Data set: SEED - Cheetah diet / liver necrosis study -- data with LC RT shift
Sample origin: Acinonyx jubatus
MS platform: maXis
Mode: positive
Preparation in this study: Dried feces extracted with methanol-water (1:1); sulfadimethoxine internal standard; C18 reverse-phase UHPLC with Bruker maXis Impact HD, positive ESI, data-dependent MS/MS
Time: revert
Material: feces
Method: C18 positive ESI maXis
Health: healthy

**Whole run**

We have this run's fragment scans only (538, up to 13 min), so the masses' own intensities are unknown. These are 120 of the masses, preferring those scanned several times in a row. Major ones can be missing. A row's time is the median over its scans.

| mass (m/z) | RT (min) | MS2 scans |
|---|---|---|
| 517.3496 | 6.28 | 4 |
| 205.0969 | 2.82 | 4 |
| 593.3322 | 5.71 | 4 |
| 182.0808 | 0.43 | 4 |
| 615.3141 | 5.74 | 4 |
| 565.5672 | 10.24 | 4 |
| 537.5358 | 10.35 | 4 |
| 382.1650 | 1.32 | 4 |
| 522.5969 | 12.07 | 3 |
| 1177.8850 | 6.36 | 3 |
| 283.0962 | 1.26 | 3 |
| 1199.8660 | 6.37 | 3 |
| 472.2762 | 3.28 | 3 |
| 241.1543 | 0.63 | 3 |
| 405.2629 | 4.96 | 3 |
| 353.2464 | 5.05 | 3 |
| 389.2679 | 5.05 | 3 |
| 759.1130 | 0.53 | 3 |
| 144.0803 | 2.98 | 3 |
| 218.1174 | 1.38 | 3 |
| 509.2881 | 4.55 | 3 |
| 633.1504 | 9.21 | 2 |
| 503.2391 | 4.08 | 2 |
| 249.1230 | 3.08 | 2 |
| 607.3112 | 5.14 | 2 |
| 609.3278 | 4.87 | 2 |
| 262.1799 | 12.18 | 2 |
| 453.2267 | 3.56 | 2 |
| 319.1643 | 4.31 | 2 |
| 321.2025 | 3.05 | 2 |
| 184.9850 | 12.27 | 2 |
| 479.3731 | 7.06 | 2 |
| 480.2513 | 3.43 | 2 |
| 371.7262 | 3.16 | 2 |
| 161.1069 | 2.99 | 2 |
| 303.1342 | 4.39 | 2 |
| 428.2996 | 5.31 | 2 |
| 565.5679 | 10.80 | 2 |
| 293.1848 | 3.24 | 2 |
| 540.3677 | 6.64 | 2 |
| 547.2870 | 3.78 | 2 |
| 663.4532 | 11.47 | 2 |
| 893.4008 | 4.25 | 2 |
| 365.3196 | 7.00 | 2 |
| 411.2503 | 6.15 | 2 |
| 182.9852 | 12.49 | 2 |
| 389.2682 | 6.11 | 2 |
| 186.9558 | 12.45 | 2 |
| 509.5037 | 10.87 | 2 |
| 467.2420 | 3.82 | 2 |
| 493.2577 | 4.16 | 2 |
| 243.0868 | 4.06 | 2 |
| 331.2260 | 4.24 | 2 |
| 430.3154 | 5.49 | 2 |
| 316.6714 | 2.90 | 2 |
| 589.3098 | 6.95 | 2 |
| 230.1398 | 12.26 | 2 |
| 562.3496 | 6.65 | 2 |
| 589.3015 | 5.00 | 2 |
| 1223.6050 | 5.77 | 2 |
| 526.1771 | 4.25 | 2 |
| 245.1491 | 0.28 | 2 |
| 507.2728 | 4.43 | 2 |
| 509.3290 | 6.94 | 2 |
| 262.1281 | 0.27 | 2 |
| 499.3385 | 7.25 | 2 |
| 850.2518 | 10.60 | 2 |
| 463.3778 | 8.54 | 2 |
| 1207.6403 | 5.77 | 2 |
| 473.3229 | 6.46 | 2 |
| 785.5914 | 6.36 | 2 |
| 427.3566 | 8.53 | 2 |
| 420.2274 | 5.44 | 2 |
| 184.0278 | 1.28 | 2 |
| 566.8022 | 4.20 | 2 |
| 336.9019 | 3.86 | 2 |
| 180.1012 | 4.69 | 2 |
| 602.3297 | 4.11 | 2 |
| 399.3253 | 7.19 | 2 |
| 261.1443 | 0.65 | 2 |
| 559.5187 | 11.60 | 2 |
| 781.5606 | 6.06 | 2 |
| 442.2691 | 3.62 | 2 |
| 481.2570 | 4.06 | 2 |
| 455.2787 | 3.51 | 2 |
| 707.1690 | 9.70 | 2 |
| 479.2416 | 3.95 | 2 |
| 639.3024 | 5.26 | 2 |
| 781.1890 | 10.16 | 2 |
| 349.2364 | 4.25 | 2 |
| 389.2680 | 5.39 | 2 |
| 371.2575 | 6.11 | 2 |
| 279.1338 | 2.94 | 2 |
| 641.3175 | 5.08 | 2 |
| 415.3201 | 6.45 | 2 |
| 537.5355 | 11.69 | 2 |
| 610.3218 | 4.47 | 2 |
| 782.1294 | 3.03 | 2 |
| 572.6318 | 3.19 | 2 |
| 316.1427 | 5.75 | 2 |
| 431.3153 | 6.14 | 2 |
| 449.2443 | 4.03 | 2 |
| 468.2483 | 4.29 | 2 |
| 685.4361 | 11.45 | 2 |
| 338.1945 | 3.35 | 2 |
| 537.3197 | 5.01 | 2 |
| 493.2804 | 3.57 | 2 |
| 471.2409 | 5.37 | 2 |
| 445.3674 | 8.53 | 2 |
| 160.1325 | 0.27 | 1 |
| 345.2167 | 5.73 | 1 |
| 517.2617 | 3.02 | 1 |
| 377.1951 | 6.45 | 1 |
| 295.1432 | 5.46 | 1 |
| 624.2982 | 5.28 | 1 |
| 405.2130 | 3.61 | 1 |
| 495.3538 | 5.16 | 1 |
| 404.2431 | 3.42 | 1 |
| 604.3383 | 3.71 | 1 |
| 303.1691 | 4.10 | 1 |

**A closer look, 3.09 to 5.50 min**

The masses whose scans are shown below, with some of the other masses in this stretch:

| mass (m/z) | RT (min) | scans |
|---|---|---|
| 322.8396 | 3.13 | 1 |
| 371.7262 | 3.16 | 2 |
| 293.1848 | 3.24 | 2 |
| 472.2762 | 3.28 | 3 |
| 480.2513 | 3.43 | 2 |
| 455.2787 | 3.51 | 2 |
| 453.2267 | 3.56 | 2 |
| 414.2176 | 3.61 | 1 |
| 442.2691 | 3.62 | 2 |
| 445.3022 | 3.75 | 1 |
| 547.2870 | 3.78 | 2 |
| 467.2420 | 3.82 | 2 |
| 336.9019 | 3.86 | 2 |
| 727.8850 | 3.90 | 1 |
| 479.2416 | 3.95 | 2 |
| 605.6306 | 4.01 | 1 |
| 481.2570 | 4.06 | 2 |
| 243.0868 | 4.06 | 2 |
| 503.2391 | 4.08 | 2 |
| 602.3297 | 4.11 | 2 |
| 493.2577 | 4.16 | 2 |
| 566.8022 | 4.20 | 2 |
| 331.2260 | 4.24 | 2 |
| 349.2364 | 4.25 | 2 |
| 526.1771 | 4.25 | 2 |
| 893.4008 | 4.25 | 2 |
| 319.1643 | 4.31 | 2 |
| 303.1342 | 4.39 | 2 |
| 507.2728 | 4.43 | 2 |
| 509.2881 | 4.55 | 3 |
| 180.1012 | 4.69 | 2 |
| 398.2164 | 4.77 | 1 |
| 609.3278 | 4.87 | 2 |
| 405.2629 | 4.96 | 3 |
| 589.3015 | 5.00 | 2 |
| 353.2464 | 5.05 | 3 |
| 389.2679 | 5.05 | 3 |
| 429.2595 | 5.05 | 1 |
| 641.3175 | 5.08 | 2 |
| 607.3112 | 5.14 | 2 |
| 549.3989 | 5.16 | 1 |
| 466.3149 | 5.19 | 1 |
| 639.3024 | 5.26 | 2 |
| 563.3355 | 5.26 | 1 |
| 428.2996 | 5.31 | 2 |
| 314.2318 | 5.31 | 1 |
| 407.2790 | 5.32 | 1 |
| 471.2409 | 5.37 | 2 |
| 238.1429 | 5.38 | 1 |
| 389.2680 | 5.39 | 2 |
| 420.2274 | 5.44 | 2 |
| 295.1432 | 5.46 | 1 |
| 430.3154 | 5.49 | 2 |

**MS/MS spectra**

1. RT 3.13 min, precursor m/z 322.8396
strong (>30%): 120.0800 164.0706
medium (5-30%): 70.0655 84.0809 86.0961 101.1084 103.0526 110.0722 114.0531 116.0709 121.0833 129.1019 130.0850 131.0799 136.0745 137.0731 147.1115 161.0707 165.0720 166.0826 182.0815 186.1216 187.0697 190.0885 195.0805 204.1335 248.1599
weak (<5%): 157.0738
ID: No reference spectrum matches. Formula: undetermined. By mass alone: 120.0800 C8H10N+, 86.0961 C5H12N+, 84.0809 C5H10N+, 70.0655 C4H8N+.

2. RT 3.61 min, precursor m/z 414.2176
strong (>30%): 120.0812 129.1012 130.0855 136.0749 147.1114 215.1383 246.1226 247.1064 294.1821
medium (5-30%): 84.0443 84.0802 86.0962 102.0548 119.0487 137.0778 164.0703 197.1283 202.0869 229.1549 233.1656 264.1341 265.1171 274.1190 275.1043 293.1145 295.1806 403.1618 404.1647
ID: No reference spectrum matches. Formula: undetermined. By mass alone: 130.0855 C6H12NO2+, 102.0548 C4H8NO2+, 86.0962 C5H12N+, 84.0802 C5H10N+, 84.0443 C4H6NO+.

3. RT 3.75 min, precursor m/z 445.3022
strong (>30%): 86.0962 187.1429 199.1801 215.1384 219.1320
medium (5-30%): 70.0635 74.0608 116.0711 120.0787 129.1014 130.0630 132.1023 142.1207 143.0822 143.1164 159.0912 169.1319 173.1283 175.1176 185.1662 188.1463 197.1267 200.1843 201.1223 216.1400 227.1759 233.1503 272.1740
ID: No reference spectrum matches. Formula: undetermined. By mass alone: 173.1283 C8H17N2O2+, 159.0912 C10H11N2+, 86.0962 C5H12N+.

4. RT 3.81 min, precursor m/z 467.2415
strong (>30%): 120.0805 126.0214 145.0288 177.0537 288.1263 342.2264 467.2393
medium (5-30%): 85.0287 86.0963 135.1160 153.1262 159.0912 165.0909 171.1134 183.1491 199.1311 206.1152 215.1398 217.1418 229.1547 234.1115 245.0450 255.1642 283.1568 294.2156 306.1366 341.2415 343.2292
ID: Ion C20H39N2O8S+, likely [M+H]+ of C20H38N2O8S; structure open. (p = 0.83).
Ranked candidates for C20H38N2O8S [M+H]+:
C[N+](C)(C)CC(CC(=O)[O-])OC(=O)CCCCCCCCCC(=O)NCCS(=O)(=O)O (in silico), p=23%
other, p=77%
Peak assignments:
85.0287 C4H5O2+
86.0963 C5H12N+
120.0805 C8H10N+
126.0214 C2H8NO3S+
135.1160 C10H15+
145.0288 C9H5O2+
153.1262 C10H17O+
159.0912 C10H11N2+
165.0909 C10H13O2+
177.0537 C10H9O3+
183.1491 C10H19N2O+
217.1418 C11H21O4+
229.1547 C11H21N2O3+
234.1115 C13H16NO3+
283.1568 C12H27O5S+
288.1263 C13H22NO4S+
306.1366 C13H24NO5S+
341.2415 C18H33N2O4+
342.2264 C18H32NO5+
467.2393 C20H39N2O8S+ precursor

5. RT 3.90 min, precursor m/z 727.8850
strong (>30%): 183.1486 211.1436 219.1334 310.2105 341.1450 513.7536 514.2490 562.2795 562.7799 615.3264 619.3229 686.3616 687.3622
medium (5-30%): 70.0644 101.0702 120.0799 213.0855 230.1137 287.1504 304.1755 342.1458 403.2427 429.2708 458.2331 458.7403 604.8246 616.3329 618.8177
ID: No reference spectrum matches. Formula: undetermined. By mass alone: 120.0799 C8H10N+, 101.0702 C4H9N2O+, 70.0644 C4H8N+.

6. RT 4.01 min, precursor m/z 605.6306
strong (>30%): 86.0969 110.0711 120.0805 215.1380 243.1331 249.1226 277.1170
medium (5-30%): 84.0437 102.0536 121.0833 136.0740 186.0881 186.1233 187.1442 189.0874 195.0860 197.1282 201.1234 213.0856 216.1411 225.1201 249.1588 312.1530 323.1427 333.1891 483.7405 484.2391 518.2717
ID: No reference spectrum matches. Formula: undetermined. By mass alone: 120.0805 C8H10N+, 110.0711 C5H8N3+, 84.0437 C4H6NO+.

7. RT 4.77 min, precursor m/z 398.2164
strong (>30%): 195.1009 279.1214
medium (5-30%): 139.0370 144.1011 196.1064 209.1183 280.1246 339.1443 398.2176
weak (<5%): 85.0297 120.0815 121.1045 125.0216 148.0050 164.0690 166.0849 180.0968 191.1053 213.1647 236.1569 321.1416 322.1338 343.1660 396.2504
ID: Ion formula probably C20H32NO7+. (p = 0.66).
Peak assignments:
144.1011 C7H14NO2+
195.1009 C11H15O3+
279.1214 C15H19O5+
398.2176 C20H32NO7+ precursor

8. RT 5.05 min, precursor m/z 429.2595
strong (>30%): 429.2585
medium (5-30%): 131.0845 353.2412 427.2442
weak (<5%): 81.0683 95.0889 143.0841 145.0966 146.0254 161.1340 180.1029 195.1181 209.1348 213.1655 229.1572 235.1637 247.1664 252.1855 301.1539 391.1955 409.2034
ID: Ion formula probably C24H38NaO5+.

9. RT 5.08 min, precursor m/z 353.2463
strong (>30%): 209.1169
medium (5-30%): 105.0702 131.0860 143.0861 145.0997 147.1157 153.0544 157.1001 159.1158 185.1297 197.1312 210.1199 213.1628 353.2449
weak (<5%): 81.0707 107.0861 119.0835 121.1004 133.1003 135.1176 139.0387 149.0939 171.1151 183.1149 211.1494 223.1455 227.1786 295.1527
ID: The ion is C24H33O2+. A better scan would help confirm this. Some main peaks are unassigned, so the spectrum may be mixed.

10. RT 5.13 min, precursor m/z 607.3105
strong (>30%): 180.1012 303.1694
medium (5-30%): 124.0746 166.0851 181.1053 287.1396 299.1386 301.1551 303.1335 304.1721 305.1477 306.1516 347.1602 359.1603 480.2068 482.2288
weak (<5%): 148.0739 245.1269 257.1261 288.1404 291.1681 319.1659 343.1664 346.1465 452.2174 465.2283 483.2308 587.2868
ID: Ion formula probably C33H43N4O7+. (p = 0.82). Class: Tetrapyrroles and derivatives.
Peak assignments:
124.0746 C7H10NO+
166.0851 C9H12NO2+
180.1012 C10H14NO2+
299.1386 C17H19N2O3+
303.1335 C16H19N2O4+
303.1694 C17H23N2O3+
305.1477 C16H21N2O4+
347.1602 C18H23N2O5+
359.1603 C19H23N2O5+

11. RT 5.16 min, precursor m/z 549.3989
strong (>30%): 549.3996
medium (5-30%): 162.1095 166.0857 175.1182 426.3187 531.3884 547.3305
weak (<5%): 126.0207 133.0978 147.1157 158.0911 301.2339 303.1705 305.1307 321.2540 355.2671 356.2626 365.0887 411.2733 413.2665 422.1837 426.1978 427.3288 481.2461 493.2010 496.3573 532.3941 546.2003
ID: Ion formula probably C30H53N4O5+. A better scan would help confirm this.

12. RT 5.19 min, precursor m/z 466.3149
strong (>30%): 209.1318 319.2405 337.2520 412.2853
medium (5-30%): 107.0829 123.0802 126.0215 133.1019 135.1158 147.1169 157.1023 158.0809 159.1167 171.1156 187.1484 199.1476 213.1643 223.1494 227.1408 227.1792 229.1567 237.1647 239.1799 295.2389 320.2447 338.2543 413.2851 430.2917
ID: Likely glycocholic acid, CC(CCC(=O)NCC(=O)O)C1CCC2C3C(O)CC4CC(O)CCC4(C)C3CC(O)C12C (C26H43NO6, [M+H]+).

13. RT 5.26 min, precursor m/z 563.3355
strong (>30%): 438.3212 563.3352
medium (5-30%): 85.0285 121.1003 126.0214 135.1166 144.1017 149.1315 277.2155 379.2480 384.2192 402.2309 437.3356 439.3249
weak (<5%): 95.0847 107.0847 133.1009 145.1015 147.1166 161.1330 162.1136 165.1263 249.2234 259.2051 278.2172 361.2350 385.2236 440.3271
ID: Ion C27H51N2O8S+, likely [M+H]+ of C27H50N2O8S; structure open. (p = 0.70).
Ranked candidates for C27H50N2O8S [M+H]+:
C[N+](C)(C)CC(CC(=O)[O-])OC(=O)CCCCCCCC=CCCCCCCCC(=O)NCCS(=O)(=O)O (in silico), p=18%
other, p=82%
Peak assignments:
85.0285 C4H5O2+
121.1003 C9H13+
126.0214 C2H8NO3S+
133.1009 C10H13+
135.1166 C10H15+
144.1017 C7H14NO2+
149.1315 C11H17+
259.2051 C18H27O+
277.2155 C18H29O2+
379.2480 C22H35O5+
384.2192 C20H34NO4S+
402.2309 C20H36NO5S+
437.3356 C25H45N2O4+
438.3212 C25H44NO5+
563.3352 C27H51N2O8S+ precursor

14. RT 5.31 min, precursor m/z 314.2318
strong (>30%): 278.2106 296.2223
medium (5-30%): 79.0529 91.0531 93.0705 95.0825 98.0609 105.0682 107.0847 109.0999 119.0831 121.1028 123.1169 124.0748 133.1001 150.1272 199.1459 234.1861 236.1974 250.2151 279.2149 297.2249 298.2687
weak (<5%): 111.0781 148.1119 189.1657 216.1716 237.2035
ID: The ion is C17H32NO4+. (p = 0.91). Class: Fatty Acyls. A better scan would help confirm this.
Peak assignments:
91.0531 C7H7+
93.0705 C7H9+
107.0847 C8H11+
109.0999 C8H13+
123.1169 C9H15+
124.0748 C7H10NO+
133.1001 C10H13+
148.1119 C10H14N+
150.1272 C10H16N+
250.2151 C16H28NO+
278.2106 C17H28NO2+
296.2223 C17H30NO3+

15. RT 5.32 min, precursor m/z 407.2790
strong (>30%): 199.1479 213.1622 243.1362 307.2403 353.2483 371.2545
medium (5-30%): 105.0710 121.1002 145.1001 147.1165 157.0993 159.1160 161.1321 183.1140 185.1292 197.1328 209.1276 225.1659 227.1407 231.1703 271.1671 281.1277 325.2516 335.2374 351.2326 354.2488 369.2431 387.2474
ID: Likely 3-alpha-7-beta-12-keto, CC(CCC(=O)O)C1CCC2C3C(O)CC4CC(O)CCC4(C)C3CC(=O)C12C (C24H38O5, [M+H]+).

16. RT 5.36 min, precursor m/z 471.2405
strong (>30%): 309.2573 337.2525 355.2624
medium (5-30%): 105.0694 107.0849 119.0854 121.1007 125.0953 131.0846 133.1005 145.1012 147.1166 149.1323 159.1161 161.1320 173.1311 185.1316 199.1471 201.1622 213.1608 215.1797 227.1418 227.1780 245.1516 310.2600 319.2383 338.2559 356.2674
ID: Ion C24H39O7S+, likely [M+H]+ of C24H38O7S; structure open. (p = 0.85). Class: Steroids and steroid derivatives.
Ranked candidates for C24H38O7S [M+H]+:
CC(CCC(=O)O)C1CCC2C3CCC4CC(OS(=O)(=O)O)CCC4(C)C3CC(=O)C12C (in silico), p=13%
other, p=87%
Peak assignments:
105.0694 C8H9+
107.0849 C8H11+
119.0854 C9H11+
121.1007 C9H13+
125.0953 C8H13O+
131.0846 C10H11+
133.1005 C10H13+
145.1012 C11H13+
147.1166 C11H15+
149.1323 C11H17+
159.1161 C12H15+
161.1320 C12H17+
173.1311 C13H17+
185.1316 C14H17+
199.1471 C15H19+
201.1622 C15H21+
215.1797 C16H23+
227.1418 C16H19O+
227.1780 C17H23+
309.2573 C23H33+

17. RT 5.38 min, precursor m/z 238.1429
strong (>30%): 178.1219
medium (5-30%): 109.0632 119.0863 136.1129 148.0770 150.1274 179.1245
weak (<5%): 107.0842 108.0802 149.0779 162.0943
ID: Ion C13H20NO3+, likely [M+H]+ of C13H19NO3; structure open. A better scan would help confirm this. (p = 0.81).
Peak assignments:
108.0802 C7H10N+
150.1274 C10H16N+
178.1219 C11H16NO+

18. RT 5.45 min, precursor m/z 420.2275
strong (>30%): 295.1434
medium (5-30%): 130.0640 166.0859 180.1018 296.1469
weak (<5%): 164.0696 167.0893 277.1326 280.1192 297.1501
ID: Ion formula probably C25H30N3O3+. (p = 0.61).
Peak assignments:
130.0640 C9H8N+
166.0859 C9H12NO2+
180.1018 C10H14NO2+
295.1434 C18H19N2O2+

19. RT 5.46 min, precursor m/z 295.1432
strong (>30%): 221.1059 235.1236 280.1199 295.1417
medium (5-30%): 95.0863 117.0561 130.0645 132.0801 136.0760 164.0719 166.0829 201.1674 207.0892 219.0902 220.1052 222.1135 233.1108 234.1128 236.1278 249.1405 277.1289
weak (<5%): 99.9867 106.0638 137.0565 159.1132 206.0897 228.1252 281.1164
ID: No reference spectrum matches. Formula: undetermined. By mass alone: 132.0801 C9H10N+, 130.0645 C9H8N+.

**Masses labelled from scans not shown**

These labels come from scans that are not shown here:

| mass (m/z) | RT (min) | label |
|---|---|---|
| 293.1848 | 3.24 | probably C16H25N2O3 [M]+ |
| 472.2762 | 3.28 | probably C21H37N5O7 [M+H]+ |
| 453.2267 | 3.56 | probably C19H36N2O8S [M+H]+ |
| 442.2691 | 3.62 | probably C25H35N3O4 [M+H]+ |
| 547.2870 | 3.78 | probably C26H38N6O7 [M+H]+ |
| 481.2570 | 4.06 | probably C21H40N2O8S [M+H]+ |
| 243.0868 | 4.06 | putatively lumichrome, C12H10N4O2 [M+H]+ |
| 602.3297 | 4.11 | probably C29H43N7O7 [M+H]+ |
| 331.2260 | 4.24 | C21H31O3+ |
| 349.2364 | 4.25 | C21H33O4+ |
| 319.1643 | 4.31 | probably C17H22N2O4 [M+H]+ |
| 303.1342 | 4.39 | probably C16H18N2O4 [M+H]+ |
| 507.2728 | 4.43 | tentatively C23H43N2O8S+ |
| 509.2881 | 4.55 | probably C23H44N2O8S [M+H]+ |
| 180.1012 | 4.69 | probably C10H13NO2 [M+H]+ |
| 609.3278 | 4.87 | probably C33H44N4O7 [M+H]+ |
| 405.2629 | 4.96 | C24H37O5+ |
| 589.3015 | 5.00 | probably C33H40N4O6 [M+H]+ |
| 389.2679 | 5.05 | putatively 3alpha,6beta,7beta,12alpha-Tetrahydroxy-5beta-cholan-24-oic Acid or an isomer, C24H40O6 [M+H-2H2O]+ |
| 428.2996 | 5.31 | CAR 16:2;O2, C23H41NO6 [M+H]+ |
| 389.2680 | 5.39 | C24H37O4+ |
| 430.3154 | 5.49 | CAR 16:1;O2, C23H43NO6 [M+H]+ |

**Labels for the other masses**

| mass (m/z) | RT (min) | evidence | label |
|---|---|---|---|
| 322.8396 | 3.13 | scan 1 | no label |
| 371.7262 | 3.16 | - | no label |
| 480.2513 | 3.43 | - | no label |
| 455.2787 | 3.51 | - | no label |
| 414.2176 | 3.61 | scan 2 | no label |
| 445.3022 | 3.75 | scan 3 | no label |
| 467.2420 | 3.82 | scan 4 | probably C20H38N2O8S [M+H]+ |
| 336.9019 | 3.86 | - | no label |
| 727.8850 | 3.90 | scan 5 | no label |
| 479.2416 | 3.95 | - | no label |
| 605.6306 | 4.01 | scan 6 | no label |
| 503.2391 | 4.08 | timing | probably [M+Na]+ of the molecule that gives 481.2570 (C21H40N2O8S) |
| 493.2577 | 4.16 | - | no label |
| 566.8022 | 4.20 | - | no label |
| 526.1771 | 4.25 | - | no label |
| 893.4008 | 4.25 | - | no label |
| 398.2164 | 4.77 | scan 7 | tentatively C20H32NO7+ |
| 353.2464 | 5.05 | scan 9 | probably C24H33O2+ (the spectrum may be mixed) |
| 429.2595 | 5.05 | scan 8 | tentatively C24H38NaO5+ |
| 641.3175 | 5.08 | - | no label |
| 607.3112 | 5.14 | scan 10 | tentatively C33H43N4O7+ |
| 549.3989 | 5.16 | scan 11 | tentatively C30H53N4O5+ |
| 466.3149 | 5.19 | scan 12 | likely glycocholic acid, C26H43NO6 [M+H]+ |
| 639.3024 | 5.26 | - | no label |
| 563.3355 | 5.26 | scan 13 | probably C27H50N2O8S [M+H]+ |
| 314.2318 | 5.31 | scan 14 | probably C17H32NO4+ |
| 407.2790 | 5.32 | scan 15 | likely 3-alpha-7-beta-12-keto, C24H38O5 [M+H]+ |
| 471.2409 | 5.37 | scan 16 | probably C24H38O7S [M+H]+ |
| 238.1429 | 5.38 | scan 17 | probably C13H19NO3 [M+H]+ |
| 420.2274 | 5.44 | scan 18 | tentatively C25H30N3O3+ |
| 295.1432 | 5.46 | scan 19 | no label |

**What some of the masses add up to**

- At 4.06 min, 2 masses probably come from one molecule, C21H40N2O8S: 481.2570 [M+H]+ and 503.2391 [M+Na]+.